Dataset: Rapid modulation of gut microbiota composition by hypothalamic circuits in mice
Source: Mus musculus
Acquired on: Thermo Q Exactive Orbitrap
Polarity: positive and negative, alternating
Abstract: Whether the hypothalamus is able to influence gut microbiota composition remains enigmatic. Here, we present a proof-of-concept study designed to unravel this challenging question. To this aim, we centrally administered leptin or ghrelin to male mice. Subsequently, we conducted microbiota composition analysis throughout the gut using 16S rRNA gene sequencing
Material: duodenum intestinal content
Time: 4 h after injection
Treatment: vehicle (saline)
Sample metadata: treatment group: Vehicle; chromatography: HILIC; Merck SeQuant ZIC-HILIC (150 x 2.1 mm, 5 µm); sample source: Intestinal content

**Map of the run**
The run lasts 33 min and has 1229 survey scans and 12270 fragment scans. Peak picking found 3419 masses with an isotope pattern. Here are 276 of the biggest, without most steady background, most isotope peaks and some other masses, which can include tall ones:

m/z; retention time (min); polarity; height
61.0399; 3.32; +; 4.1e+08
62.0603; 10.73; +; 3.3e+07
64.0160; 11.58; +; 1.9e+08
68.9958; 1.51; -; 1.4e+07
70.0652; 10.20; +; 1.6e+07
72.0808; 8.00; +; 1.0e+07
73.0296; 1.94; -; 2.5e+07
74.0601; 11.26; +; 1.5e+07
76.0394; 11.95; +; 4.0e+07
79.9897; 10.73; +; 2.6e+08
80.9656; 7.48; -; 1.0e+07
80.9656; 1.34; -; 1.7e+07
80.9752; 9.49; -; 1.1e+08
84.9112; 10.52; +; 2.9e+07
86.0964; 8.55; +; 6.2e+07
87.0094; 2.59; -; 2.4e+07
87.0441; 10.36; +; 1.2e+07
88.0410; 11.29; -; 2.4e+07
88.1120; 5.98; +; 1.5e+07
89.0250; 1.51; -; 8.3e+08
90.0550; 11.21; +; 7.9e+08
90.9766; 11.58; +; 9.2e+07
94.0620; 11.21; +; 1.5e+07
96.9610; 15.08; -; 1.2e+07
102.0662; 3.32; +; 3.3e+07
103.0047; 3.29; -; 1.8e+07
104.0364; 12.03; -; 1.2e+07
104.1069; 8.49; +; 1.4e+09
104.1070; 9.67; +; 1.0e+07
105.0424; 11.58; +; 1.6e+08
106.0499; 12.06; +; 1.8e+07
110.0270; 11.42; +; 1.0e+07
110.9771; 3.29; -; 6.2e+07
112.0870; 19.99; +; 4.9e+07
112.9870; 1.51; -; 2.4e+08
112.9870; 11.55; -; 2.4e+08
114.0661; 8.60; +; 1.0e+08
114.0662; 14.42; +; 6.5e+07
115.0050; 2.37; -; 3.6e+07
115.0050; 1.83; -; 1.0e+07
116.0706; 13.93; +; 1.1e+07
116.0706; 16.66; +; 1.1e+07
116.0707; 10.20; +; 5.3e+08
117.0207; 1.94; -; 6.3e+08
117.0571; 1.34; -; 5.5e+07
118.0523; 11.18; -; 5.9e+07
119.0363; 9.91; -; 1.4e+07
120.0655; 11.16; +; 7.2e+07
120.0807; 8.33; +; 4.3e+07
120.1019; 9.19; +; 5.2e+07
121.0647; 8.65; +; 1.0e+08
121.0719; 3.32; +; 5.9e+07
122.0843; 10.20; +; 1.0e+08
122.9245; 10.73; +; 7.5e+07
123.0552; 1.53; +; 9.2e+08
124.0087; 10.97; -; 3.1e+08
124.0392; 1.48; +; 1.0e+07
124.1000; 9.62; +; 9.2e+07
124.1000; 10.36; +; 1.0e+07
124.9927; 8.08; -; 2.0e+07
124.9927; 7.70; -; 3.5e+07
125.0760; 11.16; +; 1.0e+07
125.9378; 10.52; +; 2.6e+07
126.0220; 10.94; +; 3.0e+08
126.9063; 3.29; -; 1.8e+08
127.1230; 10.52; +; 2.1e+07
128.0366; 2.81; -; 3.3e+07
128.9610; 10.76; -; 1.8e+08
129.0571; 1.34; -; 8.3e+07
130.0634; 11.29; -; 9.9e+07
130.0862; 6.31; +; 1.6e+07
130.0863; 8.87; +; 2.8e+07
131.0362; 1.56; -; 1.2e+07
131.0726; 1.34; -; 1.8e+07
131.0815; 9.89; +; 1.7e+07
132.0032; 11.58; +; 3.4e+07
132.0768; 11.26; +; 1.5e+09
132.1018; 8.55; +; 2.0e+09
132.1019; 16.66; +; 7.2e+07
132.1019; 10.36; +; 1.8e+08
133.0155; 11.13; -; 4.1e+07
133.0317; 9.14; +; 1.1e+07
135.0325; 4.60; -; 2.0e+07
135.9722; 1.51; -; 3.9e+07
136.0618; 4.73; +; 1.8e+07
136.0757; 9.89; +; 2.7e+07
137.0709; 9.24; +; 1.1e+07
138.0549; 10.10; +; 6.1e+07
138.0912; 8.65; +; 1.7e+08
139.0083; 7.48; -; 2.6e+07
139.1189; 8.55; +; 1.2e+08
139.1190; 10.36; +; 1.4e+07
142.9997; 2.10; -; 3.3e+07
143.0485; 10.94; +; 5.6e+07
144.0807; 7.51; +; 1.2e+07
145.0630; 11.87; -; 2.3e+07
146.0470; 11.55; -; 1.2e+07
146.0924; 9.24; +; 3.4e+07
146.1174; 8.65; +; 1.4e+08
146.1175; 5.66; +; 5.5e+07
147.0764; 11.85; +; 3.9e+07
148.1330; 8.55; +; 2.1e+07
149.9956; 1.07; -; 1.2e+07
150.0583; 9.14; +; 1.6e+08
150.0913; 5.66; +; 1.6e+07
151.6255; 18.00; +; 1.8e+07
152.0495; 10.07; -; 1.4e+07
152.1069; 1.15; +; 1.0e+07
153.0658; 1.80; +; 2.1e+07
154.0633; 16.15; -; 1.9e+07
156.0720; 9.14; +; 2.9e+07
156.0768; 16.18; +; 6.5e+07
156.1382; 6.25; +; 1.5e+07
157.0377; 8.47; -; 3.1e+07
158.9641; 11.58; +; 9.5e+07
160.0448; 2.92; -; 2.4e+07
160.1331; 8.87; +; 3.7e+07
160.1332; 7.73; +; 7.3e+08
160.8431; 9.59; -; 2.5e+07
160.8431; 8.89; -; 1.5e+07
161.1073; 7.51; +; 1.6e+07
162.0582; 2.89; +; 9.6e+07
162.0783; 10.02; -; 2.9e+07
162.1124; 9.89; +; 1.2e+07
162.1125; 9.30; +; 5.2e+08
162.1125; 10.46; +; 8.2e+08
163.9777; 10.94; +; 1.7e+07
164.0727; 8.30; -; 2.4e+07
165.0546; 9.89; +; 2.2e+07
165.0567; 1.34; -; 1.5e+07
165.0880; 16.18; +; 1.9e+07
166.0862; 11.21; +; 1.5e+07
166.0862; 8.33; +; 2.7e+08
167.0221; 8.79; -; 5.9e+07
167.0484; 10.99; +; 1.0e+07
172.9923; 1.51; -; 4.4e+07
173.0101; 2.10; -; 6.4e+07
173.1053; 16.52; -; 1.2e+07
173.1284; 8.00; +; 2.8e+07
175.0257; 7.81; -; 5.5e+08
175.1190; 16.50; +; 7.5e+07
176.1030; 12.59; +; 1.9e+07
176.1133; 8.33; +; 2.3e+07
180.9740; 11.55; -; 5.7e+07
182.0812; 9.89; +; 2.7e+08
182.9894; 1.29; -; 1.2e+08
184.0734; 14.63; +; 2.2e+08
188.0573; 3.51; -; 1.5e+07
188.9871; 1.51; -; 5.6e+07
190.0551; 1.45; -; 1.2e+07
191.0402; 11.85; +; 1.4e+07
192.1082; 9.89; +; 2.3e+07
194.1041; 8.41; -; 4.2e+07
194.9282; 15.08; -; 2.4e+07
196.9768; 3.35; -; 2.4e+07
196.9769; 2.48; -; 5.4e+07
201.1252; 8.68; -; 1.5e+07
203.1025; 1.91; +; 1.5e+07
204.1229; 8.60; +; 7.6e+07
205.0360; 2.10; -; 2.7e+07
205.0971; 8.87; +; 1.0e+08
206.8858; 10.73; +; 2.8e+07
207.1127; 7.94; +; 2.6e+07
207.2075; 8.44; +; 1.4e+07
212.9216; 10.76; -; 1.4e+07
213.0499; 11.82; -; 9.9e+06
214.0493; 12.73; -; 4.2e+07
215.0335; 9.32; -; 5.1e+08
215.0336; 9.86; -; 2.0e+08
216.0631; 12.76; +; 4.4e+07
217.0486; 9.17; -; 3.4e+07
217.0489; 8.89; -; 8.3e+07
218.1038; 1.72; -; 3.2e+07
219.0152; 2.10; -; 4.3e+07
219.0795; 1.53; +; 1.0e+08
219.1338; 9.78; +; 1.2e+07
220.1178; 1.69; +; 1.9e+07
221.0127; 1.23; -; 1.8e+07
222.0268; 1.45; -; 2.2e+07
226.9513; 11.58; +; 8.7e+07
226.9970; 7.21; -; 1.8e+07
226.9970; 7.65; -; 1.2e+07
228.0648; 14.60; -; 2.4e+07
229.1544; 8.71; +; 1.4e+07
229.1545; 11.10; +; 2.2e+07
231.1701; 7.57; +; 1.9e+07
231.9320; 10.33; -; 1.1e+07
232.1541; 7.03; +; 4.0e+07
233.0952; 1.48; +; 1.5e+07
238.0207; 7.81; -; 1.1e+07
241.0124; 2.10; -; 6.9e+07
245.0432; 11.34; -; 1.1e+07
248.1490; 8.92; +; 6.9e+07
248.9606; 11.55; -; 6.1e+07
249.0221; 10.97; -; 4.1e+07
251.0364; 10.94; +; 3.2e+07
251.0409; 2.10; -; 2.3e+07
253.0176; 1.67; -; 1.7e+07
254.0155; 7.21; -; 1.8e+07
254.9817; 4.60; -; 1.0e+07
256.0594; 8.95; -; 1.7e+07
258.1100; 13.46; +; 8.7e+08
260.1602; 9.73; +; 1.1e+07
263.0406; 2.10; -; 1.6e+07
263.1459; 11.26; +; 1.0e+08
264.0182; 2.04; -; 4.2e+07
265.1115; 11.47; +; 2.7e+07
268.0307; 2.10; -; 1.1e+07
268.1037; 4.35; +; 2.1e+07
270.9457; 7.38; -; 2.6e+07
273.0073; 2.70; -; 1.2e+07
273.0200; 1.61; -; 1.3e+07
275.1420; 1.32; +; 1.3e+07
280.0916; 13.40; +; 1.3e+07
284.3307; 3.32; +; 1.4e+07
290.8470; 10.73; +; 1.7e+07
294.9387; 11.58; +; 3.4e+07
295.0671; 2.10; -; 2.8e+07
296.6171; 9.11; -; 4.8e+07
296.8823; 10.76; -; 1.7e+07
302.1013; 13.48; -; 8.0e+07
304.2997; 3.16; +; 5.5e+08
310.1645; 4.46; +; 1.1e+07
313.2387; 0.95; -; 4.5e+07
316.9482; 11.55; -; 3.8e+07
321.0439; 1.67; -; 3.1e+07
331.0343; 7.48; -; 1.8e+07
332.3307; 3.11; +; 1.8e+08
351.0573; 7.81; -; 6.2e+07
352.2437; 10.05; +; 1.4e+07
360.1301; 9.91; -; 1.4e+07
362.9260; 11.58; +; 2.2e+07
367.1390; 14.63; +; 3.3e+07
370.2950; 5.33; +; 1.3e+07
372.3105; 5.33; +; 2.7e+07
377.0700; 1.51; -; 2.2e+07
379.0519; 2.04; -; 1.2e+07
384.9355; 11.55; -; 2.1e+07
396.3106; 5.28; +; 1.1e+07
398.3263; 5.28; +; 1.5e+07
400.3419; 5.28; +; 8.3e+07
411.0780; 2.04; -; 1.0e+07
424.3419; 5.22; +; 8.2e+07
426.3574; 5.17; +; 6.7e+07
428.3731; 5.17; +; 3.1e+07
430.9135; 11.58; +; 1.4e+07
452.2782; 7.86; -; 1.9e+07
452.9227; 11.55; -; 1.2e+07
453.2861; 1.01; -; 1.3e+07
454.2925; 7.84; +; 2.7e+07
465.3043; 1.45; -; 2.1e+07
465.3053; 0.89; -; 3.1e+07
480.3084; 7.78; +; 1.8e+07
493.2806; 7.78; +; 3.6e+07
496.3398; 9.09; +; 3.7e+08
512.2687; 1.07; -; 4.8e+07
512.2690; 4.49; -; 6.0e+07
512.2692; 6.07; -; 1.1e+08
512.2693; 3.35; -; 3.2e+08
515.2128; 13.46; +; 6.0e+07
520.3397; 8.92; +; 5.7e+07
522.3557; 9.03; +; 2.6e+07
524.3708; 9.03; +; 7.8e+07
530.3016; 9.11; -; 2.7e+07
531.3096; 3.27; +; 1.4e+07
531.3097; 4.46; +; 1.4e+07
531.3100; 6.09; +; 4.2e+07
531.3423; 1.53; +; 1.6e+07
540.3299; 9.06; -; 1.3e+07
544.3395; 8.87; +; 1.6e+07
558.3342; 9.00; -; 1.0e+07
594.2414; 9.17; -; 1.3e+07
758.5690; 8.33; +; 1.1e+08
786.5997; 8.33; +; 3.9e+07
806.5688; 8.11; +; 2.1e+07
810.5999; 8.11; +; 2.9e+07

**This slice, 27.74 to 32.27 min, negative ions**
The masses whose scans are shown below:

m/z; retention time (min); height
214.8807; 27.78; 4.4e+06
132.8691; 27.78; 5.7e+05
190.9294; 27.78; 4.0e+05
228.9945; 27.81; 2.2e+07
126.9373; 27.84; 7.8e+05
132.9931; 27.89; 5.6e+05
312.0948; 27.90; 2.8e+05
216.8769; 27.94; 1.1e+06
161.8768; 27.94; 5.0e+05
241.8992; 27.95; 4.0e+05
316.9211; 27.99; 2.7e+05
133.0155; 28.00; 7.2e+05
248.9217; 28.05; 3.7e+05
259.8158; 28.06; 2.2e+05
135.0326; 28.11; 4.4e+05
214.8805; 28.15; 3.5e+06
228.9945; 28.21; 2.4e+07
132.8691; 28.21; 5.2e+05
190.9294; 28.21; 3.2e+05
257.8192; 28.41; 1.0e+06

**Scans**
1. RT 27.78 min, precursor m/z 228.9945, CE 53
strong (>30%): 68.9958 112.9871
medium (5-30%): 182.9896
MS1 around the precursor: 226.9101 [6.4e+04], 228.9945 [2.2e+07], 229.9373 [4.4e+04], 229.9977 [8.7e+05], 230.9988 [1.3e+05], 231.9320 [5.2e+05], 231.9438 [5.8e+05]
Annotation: The ion is C4H3F6O4-. (p = 0.99). Likely class: Organooxygen compounds.
Peak assignments:
- 68.9958 = CF3-
- 182.9896 = C3HF6O2- (CH2O2 lost)

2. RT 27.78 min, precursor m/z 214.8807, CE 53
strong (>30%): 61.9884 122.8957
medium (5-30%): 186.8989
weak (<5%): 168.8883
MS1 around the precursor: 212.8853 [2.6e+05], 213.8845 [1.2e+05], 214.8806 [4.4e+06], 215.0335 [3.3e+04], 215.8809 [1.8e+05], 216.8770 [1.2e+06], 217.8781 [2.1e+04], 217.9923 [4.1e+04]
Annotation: Reads as inorganic or metal-containing ion. (p = 0.80)

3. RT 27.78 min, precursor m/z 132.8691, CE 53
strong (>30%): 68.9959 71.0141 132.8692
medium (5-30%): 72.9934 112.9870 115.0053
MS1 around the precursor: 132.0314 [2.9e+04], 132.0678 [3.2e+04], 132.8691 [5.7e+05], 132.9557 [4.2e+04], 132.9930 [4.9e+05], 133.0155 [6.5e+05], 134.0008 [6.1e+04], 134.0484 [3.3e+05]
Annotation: No formula scored well. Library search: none. The spectrum may be mixed.

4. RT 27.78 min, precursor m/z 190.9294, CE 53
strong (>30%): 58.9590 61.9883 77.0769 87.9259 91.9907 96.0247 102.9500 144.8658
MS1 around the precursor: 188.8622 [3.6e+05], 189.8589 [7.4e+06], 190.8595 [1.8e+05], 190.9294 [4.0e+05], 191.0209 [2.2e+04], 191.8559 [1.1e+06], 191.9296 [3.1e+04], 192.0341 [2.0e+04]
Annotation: Reads as inorganic or metal-containing ion. (p = 0.80)

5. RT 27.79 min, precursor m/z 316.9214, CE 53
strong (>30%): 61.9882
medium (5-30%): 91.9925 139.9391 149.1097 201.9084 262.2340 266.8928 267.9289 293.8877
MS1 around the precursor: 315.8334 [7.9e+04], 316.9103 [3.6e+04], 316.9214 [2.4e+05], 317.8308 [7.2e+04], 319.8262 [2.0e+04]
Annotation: Tentative composition C7H8ClO6P2S-. A better scan would help confirm this. Some main peaks are unassigned, so the spectrum may be mixed.

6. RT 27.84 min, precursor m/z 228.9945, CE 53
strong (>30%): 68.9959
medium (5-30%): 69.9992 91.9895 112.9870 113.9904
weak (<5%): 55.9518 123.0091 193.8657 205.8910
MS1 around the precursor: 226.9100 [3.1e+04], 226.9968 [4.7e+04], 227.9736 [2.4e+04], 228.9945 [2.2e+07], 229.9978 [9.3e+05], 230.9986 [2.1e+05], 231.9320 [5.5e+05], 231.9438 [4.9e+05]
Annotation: The ion is C4H3F6O4-. (p = 0.96). Likely class: Organooxygen compounds. A better scan would help confirm this.
Peak assignments:
- 68.9959 = CF3-

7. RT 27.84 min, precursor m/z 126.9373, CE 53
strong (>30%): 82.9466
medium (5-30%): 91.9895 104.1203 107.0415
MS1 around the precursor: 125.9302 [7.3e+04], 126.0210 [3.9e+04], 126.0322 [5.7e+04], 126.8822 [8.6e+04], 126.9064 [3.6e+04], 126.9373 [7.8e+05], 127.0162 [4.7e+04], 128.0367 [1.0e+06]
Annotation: Reads as inorganic or metal-containing ion. (p = 0.80)

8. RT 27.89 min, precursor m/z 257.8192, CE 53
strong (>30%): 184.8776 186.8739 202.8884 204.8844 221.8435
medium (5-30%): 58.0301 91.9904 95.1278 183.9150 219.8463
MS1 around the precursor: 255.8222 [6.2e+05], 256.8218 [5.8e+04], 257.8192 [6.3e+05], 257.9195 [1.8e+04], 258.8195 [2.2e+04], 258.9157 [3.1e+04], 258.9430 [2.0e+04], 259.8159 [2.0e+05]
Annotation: Reads as inorganic or metal-containing ion. (p = 0.80)

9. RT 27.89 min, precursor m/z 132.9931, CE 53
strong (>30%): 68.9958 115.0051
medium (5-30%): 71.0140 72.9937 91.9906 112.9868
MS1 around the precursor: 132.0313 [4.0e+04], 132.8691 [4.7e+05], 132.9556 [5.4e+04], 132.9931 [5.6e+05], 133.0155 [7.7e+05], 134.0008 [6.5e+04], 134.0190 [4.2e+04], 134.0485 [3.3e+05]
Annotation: By mass alone: 71.0140 C3H3O2-. No formula scored well. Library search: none. The spectrum may be mixed.

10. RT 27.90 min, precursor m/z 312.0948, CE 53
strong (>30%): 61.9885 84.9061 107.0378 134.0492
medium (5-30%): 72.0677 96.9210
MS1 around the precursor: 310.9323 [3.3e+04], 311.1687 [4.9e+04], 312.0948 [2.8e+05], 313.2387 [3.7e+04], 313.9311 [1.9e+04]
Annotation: Tentative composition C11H14N5O6-. (p = 0.68).
Peak assignments:
- 107.0378 = C6H5NO-•
- 134.0492 = C7H6N2O-•

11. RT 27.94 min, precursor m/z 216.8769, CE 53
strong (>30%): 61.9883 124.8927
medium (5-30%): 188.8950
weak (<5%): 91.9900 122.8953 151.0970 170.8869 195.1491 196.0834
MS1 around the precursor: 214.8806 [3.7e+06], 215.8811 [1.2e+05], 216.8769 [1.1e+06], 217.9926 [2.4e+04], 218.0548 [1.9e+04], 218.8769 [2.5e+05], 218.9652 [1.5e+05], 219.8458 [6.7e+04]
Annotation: Reads as inorganic or metal-containing ion. (p = 0.80)

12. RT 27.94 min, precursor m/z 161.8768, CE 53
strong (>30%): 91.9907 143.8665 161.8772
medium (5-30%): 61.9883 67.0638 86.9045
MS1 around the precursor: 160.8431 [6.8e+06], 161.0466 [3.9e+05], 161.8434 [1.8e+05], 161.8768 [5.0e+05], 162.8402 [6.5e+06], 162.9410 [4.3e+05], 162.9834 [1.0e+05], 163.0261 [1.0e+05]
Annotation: Reads as inorganic or metal-containing ion. A better scan would help confirm this. (p = 0.78)

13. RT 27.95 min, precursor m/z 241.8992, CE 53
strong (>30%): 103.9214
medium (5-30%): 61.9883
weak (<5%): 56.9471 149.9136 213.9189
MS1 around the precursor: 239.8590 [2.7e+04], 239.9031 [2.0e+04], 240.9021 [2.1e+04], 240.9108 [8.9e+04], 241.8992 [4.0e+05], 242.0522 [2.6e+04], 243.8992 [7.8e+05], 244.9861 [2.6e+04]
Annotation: Reads as inorganic or metal-containing ion. (p = 0.80)

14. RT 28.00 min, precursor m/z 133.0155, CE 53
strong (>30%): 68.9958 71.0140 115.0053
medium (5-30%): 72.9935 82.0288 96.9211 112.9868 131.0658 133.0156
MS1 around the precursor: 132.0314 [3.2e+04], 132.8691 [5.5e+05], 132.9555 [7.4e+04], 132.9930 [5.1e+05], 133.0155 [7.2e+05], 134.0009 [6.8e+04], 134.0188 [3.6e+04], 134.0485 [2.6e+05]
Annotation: Tentative composition C5HN4O-. A better scan would help confirm this. The spectrum may be mixed.

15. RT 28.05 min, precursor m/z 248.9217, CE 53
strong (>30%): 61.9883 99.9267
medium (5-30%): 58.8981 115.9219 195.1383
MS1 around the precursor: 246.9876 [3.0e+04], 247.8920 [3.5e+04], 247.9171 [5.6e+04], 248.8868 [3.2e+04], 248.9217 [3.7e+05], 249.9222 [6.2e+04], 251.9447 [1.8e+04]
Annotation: Reads as inorganic or metal-containing ion. A better scan would help confirm this. (p = 0.78)

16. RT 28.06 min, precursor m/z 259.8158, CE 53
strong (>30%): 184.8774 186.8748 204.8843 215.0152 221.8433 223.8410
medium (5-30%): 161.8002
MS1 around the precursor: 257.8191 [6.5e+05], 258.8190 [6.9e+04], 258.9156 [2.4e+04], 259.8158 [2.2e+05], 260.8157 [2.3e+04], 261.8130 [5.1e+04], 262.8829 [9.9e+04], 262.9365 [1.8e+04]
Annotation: Reads as inorganic or metal-containing ion. (p = 0.80)

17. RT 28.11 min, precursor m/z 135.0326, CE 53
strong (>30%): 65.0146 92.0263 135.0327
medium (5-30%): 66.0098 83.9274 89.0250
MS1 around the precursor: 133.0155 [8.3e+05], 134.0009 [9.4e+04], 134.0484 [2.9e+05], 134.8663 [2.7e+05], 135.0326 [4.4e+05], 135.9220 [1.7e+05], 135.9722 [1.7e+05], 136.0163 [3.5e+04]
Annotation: Neutral losses: HNCO to 92.0263. No formula scored well. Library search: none.

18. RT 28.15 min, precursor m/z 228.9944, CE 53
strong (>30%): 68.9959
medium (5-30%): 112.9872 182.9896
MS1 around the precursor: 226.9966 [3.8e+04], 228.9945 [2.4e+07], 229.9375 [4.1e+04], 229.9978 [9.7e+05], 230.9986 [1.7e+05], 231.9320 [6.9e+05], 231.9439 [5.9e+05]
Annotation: Tentative composition C4H3F6O4-. (p = 0.84).
Peak assignments:
- 68.9959 = CF3-
- 182.9896 = C3HF6O2- (CH2O2 lost)

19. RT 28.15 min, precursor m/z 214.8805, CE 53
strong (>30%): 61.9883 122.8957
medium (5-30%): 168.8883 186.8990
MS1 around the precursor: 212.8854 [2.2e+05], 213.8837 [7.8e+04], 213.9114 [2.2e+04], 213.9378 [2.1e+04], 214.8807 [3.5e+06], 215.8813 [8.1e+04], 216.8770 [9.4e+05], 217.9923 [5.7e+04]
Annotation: Reads as inorganic or metal-containing ion. (p = 0.80)

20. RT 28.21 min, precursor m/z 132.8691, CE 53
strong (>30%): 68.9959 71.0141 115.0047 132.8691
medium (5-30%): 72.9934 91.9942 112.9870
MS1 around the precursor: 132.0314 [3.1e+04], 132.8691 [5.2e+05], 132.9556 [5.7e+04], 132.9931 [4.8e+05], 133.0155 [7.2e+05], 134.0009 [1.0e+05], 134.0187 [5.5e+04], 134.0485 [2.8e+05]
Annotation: No formula scored well. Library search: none. The spectrum may be mixed.

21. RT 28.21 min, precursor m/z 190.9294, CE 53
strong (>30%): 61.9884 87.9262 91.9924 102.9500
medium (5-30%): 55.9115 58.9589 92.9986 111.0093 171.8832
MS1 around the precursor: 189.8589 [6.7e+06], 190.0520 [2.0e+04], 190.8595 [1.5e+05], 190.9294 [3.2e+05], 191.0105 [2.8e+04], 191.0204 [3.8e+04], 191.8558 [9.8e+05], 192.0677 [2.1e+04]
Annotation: Reads as inorganic or metal-containing ion. A better scan would help confirm this. (p = 0.78)

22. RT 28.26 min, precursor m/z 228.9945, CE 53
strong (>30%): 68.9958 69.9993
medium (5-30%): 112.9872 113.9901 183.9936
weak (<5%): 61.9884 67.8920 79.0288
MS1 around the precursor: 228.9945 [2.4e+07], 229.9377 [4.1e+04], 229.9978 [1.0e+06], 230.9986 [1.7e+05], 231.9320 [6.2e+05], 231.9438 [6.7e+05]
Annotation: The ion is C4H3F6O4-. (p = 0.96). Likely class: Organooxygen compounds. A better scan would help confirm this.
Peak assignments:
- 68.9958 = CF3-

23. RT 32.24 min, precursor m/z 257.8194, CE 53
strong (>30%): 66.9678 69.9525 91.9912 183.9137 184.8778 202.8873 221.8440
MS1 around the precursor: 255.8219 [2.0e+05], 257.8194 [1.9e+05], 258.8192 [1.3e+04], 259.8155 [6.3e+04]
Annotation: Reads as inorganic or metal-containing ion. (p = 0.80)

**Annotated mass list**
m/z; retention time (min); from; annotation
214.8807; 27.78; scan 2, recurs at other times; probably an inorganic or metal-containing ion (perhaps background, or a peak's tail)
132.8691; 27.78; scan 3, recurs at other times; no label (perhaps background, or a peak's tail)
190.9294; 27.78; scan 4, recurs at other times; probably an inorganic or metal-containing ion (perhaps background, or a peak's tail)
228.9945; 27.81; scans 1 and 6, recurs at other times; C4H3F6O4- (perhaps background, or a peak's tail)
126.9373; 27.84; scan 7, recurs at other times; probably an inorganic or metal-containing ion (perhaps background, or a peak's tail)
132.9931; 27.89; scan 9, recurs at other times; no label (perhaps background, or a peak's tail)
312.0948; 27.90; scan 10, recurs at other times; tentatively C11H14N5O6- (perhaps background, or a peak's tail)
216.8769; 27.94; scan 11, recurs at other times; probably an inorganic or metal-containing ion (perhaps background, or a peak's tail)
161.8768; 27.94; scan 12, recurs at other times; probably an inorganic or metal-containing ion (perhaps background, or a peak's tail)
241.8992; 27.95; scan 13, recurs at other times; probably an inorganic or metal-containing ion (perhaps background, or a peak's tail)
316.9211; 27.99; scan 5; tentatively C7H8ClO6P2S- (the spectrum may be mixed)
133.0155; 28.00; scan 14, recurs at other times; tentatively C5HN4O- (the spectrum may be mixed) (perhaps background, or a peak's tail)
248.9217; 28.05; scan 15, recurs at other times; probably an inorganic or metal-containing ion (perhaps background, or a peak's tail)
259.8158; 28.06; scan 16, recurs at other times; probably an inorganic or metal-containing ion (perhaps background, or a peak's tail)
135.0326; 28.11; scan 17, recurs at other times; no label (perhaps background, or a peak's tail)
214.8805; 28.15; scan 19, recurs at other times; probably an inorganic or metal-containing ion (perhaps background, or a peak's tail)
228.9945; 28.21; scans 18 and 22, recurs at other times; tentatively C4H3F6O4- (perhaps background, or a peak's tail)
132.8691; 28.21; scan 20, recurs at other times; no label (perhaps background, or a peak's tail)
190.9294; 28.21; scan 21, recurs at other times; probably an inorganic or metal-containing ion (perhaps background, or a peak's tail)
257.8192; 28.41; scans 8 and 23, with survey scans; probably an isotope peak of 255.8221